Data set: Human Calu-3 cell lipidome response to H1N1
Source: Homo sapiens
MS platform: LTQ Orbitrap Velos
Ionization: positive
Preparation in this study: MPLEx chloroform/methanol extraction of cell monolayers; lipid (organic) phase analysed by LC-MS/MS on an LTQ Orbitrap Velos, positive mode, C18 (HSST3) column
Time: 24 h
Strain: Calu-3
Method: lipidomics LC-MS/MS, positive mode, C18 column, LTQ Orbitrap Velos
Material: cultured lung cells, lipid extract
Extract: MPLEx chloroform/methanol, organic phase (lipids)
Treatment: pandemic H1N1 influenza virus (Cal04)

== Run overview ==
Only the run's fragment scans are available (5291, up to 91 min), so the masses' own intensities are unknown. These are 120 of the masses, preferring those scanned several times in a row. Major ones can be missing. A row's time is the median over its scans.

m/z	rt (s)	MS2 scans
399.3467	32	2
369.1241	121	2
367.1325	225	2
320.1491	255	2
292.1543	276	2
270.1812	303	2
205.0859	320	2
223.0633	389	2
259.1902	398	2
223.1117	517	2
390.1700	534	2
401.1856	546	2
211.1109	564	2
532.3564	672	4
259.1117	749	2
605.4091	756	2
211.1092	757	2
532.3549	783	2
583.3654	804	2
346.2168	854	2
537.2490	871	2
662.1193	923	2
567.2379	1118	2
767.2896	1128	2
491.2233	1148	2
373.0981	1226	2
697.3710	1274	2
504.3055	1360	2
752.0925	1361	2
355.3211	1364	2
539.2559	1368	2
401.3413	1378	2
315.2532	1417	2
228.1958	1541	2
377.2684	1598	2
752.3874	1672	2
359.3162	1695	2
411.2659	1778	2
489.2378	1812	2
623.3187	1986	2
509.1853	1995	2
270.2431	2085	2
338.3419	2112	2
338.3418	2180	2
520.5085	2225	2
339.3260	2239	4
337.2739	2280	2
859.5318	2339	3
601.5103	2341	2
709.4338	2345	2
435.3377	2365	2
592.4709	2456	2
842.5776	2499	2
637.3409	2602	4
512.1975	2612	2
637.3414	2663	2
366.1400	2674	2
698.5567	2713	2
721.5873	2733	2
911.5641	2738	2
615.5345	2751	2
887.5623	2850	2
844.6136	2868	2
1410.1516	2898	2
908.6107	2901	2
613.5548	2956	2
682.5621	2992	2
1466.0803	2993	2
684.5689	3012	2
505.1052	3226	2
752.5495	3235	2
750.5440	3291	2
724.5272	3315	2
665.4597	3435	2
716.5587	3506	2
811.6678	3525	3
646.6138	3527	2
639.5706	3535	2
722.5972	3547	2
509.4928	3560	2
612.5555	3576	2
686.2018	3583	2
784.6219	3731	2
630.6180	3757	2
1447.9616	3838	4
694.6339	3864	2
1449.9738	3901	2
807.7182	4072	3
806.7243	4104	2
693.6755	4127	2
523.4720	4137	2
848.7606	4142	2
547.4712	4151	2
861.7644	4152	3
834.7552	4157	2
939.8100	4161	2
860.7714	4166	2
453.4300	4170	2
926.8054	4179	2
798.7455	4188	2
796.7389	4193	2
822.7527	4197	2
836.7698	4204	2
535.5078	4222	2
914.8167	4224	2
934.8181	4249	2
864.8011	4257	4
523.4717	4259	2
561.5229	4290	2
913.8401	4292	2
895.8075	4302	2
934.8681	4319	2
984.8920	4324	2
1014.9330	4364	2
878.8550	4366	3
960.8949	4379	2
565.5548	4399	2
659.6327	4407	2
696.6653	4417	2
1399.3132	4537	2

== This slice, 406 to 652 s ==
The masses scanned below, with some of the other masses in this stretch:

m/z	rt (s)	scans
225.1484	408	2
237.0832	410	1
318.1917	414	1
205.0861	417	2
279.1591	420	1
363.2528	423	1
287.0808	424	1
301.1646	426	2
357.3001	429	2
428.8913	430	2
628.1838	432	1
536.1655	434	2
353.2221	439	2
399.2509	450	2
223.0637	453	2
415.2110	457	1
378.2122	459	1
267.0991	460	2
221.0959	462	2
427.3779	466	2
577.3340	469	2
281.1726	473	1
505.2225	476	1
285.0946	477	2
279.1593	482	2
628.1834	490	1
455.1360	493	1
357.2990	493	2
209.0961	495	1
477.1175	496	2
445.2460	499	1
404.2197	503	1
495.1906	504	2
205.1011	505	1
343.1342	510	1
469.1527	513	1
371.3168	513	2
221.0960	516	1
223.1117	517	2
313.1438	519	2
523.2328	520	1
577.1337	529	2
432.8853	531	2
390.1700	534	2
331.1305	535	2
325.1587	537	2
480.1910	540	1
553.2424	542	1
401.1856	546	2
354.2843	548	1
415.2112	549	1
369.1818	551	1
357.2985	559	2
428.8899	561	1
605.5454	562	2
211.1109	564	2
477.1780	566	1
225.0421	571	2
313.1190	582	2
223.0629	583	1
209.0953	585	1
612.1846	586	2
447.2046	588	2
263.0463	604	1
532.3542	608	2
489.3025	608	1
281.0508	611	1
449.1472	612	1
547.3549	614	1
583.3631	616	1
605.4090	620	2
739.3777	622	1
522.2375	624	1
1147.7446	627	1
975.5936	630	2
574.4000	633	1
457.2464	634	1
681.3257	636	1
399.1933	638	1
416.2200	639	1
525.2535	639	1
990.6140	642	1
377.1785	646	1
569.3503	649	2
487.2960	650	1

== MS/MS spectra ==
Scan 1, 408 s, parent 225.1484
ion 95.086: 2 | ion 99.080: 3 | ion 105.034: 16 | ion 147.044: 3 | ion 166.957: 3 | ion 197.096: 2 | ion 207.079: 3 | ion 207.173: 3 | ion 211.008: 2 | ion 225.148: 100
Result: C13H21O3+; most likely C13H20O3 as [M+H]+. No structure assigned.
Assigned peaks:
95.086: C7H11+
99.080: C6H11O+
105.034: C7H5O+
225.148: C13H21O3+ precursor
Structure candidates for C13H20O3 [M+H]+, most likely first:
Furfuryl octanoate, CCCCCCCC(=O)OCc1ccco1: 0.15
other: 0.85

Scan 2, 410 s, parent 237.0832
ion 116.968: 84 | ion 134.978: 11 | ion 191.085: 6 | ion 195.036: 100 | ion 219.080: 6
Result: Reads as inorganic or metal-containing ion. A better scan would help confirm this.

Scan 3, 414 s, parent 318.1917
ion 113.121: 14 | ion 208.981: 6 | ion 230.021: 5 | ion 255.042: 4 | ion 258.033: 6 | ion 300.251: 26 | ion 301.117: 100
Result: Ion formula probably C15H28NO6+. A better scan would help confirm this. Much of the strong signal is not assigned to this ion.

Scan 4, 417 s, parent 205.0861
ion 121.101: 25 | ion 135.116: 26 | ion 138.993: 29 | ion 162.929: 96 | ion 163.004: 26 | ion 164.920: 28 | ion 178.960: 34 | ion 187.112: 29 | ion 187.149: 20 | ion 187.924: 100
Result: Ion formula probably C12H13O3+. This spectrum alone may not be enough to confirm it.

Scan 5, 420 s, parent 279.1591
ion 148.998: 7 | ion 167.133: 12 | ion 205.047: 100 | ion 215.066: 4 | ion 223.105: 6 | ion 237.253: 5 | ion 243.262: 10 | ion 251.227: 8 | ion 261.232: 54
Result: Ion formula C16H23O4+; adduct and structure open. A better scan would help confirm this. Much of the strong signal is not assigned to this ion.

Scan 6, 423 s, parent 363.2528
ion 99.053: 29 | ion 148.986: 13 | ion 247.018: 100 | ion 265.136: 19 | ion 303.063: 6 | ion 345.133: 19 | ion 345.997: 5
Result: Ion formula probably C22H35O4+. A better scan would help confirm this. Much of the strong signal is not assigned to this ion.

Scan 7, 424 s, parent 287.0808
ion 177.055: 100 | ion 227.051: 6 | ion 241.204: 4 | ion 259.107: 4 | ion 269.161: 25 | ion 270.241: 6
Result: Ion formula probably C9H21O6P2+. A better scan would help confirm this. Much of the strong signal is not assigned to this ion.

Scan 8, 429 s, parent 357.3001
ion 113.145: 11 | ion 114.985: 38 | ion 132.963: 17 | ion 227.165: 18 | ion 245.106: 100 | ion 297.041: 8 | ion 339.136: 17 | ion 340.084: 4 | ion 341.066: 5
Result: Ion formula C21H41O4+; adduct and structure open. A better scan would help confirm this. Much of the strong signal is not assigned to this ion.

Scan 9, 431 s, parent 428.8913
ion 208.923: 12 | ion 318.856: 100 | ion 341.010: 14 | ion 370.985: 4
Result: Ion formula C9H16Cl6O4P+; adduct and structure open. A better scan would help confirm this.

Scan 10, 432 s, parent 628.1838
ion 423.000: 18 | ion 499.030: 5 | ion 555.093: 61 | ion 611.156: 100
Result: Neutral losses: NH3 to 611.156. Tentative formulas, best first: C23H38N3O13S2+, score 0.23; C34H30NO11+, score 0.16. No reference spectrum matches.

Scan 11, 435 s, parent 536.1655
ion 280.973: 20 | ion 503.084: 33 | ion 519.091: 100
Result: Reads as siloxane background ion. A better scan would help confirm this.

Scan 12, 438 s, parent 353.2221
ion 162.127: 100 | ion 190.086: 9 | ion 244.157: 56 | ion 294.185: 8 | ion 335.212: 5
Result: Ion formula C22H29N2O2+; adduct and structure open. Likely class: Oxazinanes.
Assigned peaks:
162.127: C11H16N+
190.086: C11H12NO2+
244.157: C15H20N2O+•
294.185: C20H24NO+ (C2H5NO lost)
335.212: C22H27N2O+ (H2O lost)

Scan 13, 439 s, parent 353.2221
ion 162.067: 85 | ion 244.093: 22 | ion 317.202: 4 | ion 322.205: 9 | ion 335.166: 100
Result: Ion formula C22H29N2O2+; adduct and structure open. A better scan would help confirm this. Much of the strong signal is not assigned to this ion.

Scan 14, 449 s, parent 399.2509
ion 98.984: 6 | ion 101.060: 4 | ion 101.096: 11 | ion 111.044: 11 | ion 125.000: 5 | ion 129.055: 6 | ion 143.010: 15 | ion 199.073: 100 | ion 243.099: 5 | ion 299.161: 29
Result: Tentative: Tri(butoxyethyl)phosphate (C18H39O7P, [M+H]+), C(CCC)OCCOP(=O)(OCCOCCCC)OCCOCCCC, or a close isomer. Belongs to Organic acids and derivatives > Organic phosphoric acids and derivatives.
Assigned peaks:
98.984: H4O4P+
101.096: C6H13O+
125.000: C2H6O4P+
143.010: C2H8O5P+
199.073: C6H16O5P+
243.099: C8H20O6P+
299.161: C12H28O6P+

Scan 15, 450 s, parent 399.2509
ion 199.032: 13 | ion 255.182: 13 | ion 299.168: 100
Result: Ion formula probably C18H40O7P+. Much of the strong signal is not assigned to this ion.

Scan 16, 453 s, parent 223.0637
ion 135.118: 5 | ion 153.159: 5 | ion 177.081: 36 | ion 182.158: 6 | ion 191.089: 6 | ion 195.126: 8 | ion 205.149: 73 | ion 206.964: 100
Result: Reads as siloxane background ion. A better scan would help confirm this.

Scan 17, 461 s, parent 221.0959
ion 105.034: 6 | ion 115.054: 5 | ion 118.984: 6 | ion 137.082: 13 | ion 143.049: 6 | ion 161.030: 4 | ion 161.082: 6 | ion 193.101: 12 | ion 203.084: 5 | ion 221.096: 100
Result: C16H13O+; most likely C16H12O as [M+H]+. No structure assigned.

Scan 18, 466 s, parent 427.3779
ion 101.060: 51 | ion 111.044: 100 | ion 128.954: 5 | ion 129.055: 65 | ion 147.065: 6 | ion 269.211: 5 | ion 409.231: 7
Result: C26H51O4+; most likely C26H50O4 as [M+H]+. No structure assigned. Likely class: Fatty Acyls.
Assigned peaks:
101.060: C5H9O2+
111.044: C6H7O2+
129.055: C6H9O3+
147.065: C6H11O4+
269.211: C16H29O3+
Structure candidates for C26H50O4 [M+H]+, most likely first:
bis(8-methylnonyl) hexanedioate, CC(C)CCCCCCCOC(=O)CCCCC(=O)OCCCCCCCC(C)C: 0.21
didecyl hexanedioate, CCCCCCCCCCOC(=O)CCCCC(=O)OCCCCCCCCCC: 0.08
bis(5-methyl-2-propan-2-ylhexyl) hexanedioate, CC(C)CCC(COC(=O)CCCCC(=O)OCC(CCC(C)C)C(C)C)C(C)C: 0.03
other: 0.68

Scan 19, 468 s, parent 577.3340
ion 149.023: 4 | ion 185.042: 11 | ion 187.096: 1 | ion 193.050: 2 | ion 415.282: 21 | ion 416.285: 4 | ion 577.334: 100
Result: C30H50NaO9+; most likely C30H50O9 as [M+Na]+. No structure assigned.
Assigned peaks:
149.023: C8H5O3+
185.042: C6H10NaO5+
187.096: C9H15O4+
193.050: C10H9O4+
415.282: C24H40NaO4+
577.334: C30H50NaO9+ precursor
Structure candidates for C30H50O9 [M+Na]+, most likely first:
CC(CCC(=O)OC1OC(CO)C(O)C(O)C1O)C1CCC2C3C(O)CC4CC(O)CCC4(C)C3CCC12C: 0.07
deoxycholayl-24-galactoside, CC(CCC(=O)OC1OC(CO)C(O)C(O)C1O)C1CCC2C3CCC4CC(O)CCC4(C)C3CC(O)C12C: 0.05
other: 0.88

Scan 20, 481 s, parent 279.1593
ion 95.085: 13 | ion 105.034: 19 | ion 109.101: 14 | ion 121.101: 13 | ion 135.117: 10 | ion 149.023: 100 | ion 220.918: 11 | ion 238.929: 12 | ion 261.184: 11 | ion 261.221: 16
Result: C16H23O4+; most likely C16H22O4 as [M+H]+. No structure assigned. Likely class: Benzene and substituted derivatives.
Assigned peaks:
95.085: C7H11+
105.034: C7H5O+
109.101: C8H13+
121.101: C9H13+
135.117: C10H15+
149.023: C8H5O3+
Structure candidates for C16H22O4 [M+H]+, most likely first:
Dibutyl phthalate, CCCCOC(=O)c1ccccc1C(=O)OCCCC: 0.09
Diisobutyl phthalate, CC(C)COC(=O)c1ccccc1C(=O)OCC(C)C: 0.04
other: 0.87

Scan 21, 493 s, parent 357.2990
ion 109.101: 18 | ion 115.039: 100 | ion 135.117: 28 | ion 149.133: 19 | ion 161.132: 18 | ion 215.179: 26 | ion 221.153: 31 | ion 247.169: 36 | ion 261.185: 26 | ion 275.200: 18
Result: C21H41O4+; most likely C21H40O4 as [M+H]+. No structure assigned. A better scan would help confirm this.
Assigned peaks:
109.101: C8H13+
115.039: C5H7O3+
135.117: C10H15+
149.133: C11H17+
161.132: C12H17+

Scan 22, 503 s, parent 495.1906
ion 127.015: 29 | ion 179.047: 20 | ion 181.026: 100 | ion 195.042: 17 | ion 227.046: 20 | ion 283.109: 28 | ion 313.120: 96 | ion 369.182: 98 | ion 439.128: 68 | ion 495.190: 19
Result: Neutral losses: C4H8 to 439.128. Tentative formulas, best first: C21H37O9P2+, score 0.58. The first would be C21H36O9P2 as [M+H]+. If C21H37O9P2+: assigned ions: 439.128 C17H29O9P2+, 369.182 C19H30O5P+, 313.120 C15H22O5P+, 283.109 C14H20O4P+, 227.046 C10H12O4P+, 195.042 C6H12O5P+, 181.026 C5H10O5P+, 179.047 C6H12O4P+, 127.015 C2H8O4P+. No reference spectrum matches.

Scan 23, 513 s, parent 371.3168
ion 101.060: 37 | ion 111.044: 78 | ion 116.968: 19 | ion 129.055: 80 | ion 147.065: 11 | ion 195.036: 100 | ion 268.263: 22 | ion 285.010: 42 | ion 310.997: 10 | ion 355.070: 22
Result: Ion formula C22H43O4+; adduct and structure open.

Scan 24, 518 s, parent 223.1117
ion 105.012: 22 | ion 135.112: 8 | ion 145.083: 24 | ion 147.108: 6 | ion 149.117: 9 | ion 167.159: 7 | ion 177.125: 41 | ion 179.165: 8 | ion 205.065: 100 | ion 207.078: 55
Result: Ion formula C16H15O+; adduct and structure open. A better scan would help confirm this. Much of the strong signal is not assigned to this ion.

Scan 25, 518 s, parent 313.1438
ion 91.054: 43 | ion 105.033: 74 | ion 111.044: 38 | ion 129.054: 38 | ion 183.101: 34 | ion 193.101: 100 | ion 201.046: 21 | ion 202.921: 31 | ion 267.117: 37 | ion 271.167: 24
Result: C19H21O4+; most likely C19H20O4 as [M+H]+. No structure assigned.
Assigned peaks:
91.054: C7H7+
105.033: C7H5O+
111.044: C6H7O2+
129.054: C6H9O3+
183.101: C10H15O3+
193.101: C15H13+
Structure candidates for C19H20O4 [M+H]+, most likely first:
(3-acetyloxy-1,3-diphenylpropyl) acetate, CC(=O)OC(CC(OC(C)=O)c1ccccc1)c1ccccc1: 0.32
other: 0.68

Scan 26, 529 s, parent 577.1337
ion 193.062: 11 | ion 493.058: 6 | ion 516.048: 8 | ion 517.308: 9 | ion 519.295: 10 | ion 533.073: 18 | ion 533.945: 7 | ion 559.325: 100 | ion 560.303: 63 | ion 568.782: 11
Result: Ion formula probably C30H25O12+.

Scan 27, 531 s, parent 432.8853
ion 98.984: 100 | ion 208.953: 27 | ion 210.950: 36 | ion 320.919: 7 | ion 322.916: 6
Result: Reads as inorganic or metal-containing ion.

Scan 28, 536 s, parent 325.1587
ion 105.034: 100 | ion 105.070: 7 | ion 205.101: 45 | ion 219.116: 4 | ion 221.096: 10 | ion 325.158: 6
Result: Ion formula C24H21O+; adduct and structure open.
Assigned peaks:
105.034: C7H5O+
105.070: C8H9+
205.101: C16H13+
219.116: C17H15+
221.096: C16H13O+
325.158: C24H21O+ precursor

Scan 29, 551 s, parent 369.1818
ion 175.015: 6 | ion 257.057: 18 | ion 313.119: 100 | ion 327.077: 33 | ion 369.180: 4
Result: Ion formula probably C21H25N2O4+.
Assigned peaks:
257.057: C13H9N2O4+
313.119: C17H17N2O4+ (C4H8 lost)
369.180: C21H25N2O4+ precursor

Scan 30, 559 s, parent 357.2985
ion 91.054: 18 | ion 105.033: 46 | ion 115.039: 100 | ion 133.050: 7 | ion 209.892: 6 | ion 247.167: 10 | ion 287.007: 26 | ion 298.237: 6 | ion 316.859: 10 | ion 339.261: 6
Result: C21H41O4+; most likely C21H40O4 as [M+H]+. No structure assigned. Likely class: Fatty Acyls.
Assigned peaks:
91.054: C7H7+
105.033: C7H5O+
115.039: C5H7O3+
133.050: C5H9O4+

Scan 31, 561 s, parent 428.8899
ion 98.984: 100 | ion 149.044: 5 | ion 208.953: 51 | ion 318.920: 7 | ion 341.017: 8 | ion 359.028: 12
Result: [M+H]+ of C9H15Cl6O4P; probably Tris(1,3-dichloro-2-propyl) phosphate, O=P(OC(CCl)CCl)(OC(CCl)CCl)OC(CCl)CCl or a near isomer. Likely class: Organic phosphoric acids and derivatives.
Assigned peaks:
208.953: C3H8Cl2O4P+
Structure candidates for C9H15Cl6O4P [M+H]+, most likely first:
Tris(1,3-dichloro-2-propyl) phosphate, O=P(OC(CCl)CCl)(OC(CCl)CCl)OC(CCl)CCl: 0.40
other: 0.60

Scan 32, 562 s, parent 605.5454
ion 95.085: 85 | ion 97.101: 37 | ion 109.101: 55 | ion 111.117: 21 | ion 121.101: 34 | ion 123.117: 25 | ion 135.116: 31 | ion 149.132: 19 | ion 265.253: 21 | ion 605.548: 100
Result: C39H73O4+; most likely C39H74O5 as [M+H-H2O]+. No structure assigned. Likely class: Glycerolipids.
Assigned peaks:
95.085: C7H11+
97.101: C7H13+
109.101: C8H13+
111.117: C8H15+
121.101: C9H13+
123.117: C9H15+
135.116: C10H15+
149.132: C11H17+
265.253: C18H33O+
605.548: C39H73O4+ precursor

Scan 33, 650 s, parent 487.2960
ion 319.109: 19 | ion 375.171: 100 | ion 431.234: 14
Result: C29H44O4P+; most likely C29H43O4P as [M+H]+. No structure assigned. Likely class: Organic phosphoric acids and derivatives.
Assigned peaks:
319.109: C17H20O4P+
375.171: C21H28O4P+
431.234: C25H36O4P+ (C4H8 lost)
Structure candidates for C29H43O4P [M+H]+, most likely first:
CC(C)(C)c1cc2c(c(C(C)(C)C)c1)OP(=O)(O)Oc1c(cc(C(C)(C)C)cc1C(C)(C)C)C2: 0.48
CC(C)(C)c1ccc2c(C(C)(C)C)c1Cc1c(C(C)(C)C)ccc(c1C(C)(C)C)OP(=O)(O)O2: 0.04
COP1(=O)Oc2c(cc(C(C)(C)C)cc2C(C)(C)C)-c2cc(C(C)(C)C)cc(C(C)(C)C)c2O1: 0.04
CC(C)(C)c1cc2c(c(C(C)(C)C)c1)Cc1c(cc(C(C)(C)C)cc1C(C)(C)C)OP(=O)(O)O2: 0.04
other: 0.40

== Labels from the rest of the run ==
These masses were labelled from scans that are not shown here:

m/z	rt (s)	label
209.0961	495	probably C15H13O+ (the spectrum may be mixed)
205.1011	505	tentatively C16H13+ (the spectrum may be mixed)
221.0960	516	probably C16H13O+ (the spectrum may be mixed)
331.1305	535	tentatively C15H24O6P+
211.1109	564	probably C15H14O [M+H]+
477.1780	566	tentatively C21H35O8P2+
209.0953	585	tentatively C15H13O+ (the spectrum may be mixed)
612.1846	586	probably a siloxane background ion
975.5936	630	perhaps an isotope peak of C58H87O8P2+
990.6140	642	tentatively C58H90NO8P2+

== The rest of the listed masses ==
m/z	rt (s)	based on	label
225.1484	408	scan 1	probably C13H20O3 [M+H]+
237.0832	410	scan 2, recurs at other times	probably an inorganic or metal-containing ion (perhaps background, or a peak's tail)
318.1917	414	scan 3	tentatively C15H28NO6+ (the spectrum may be mixed)
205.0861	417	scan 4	tentatively C12H13O3+
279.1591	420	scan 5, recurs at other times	probably C16H23O4+ (the spectrum may be mixed) (perhaps background, or a peak's tail)
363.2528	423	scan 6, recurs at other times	tentatively C22H35O4+ (the spectrum may be mixed) (perhaps background, or a peak's tail)
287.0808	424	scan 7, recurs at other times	tentatively C9H21O6P2+ (the spectrum may be mixed) (perhaps background, or a peak's tail)
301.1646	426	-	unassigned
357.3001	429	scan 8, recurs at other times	probably C21H41O4+ (the spectrum may be mixed) (perhaps background, or a peak's tail)
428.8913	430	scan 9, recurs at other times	probably C9H16Cl6O4P+ (perhaps background, or a peak's tail)
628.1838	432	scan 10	unassigned
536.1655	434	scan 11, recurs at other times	probably a siloxane background ion (perhaps background, or a peak's tail)
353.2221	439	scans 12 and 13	C22H29N2O2+
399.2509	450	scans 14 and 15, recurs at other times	tentatively Tri(butoxyethyl)phosphate or an isomer, C18H39O7P [M+H]+, usually a lab contaminant (perhaps background, or a peak's tail)
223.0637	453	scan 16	probably a siloxane background ion
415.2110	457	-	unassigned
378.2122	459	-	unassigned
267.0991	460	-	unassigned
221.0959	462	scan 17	probably C16H12O [M+H]+
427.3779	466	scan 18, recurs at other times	probably C26H50O4 [M+H]+ (perhaps background, or a peak's tail)
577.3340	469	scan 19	probably C30H50O9 [M+Na]+
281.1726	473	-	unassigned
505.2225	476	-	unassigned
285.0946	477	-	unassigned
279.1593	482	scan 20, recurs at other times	probably C16H22O4 [M+H]+ (perhaps background, or a peak's tail)
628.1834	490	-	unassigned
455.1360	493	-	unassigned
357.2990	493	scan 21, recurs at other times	probably C21H40O4 [M+H]+ (perhaps background, or a peak's tail)
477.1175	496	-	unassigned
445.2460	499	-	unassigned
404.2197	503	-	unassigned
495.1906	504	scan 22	unassigned
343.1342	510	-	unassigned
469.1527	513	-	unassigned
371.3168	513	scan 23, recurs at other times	probably C22H43O4+ (perhaps background, or a peak's tail)
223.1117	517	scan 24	probably C16H15O+ (the spectrum may be mixed)
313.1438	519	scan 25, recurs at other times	probably C19H20O4 [M+H]+ (perhaps background, or a peak's tail)
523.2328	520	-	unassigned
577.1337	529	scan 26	tentatively C30H25O12+
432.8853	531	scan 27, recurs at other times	probably an inorganic or metal-containing ion (perhaps background, or a peak's tail)
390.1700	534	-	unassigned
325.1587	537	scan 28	C24H21O+
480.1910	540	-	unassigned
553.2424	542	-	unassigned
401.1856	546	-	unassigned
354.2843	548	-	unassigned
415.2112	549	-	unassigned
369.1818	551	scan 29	tentatively C21H25N2O4+
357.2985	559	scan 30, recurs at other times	probably C21H40O4 [M+H]+ (perhaps background, or a peak's tail)
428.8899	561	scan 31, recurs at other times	likely Tris(1,3-dichloro-2-propyl) phosphate or an isomer, C9H15Cl6O4P [M+H]+, usually a lab contaminant (perhaps background, or a peak's tail)
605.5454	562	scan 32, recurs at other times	probably C39H74O5 [M+H-H2O]+ (perhaps background, or a peak's tail)
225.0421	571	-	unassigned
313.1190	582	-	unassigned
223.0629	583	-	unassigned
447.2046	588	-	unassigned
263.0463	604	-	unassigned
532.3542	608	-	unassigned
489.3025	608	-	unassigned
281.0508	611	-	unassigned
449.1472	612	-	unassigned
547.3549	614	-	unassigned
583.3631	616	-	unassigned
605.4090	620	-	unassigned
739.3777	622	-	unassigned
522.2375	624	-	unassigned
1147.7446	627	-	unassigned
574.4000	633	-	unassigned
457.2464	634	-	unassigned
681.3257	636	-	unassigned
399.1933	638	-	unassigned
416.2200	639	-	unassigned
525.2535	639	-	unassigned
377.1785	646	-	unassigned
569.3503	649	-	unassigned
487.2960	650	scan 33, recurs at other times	probably C29H43O4P [M+H]+ (perhaps background, or a peak's tail)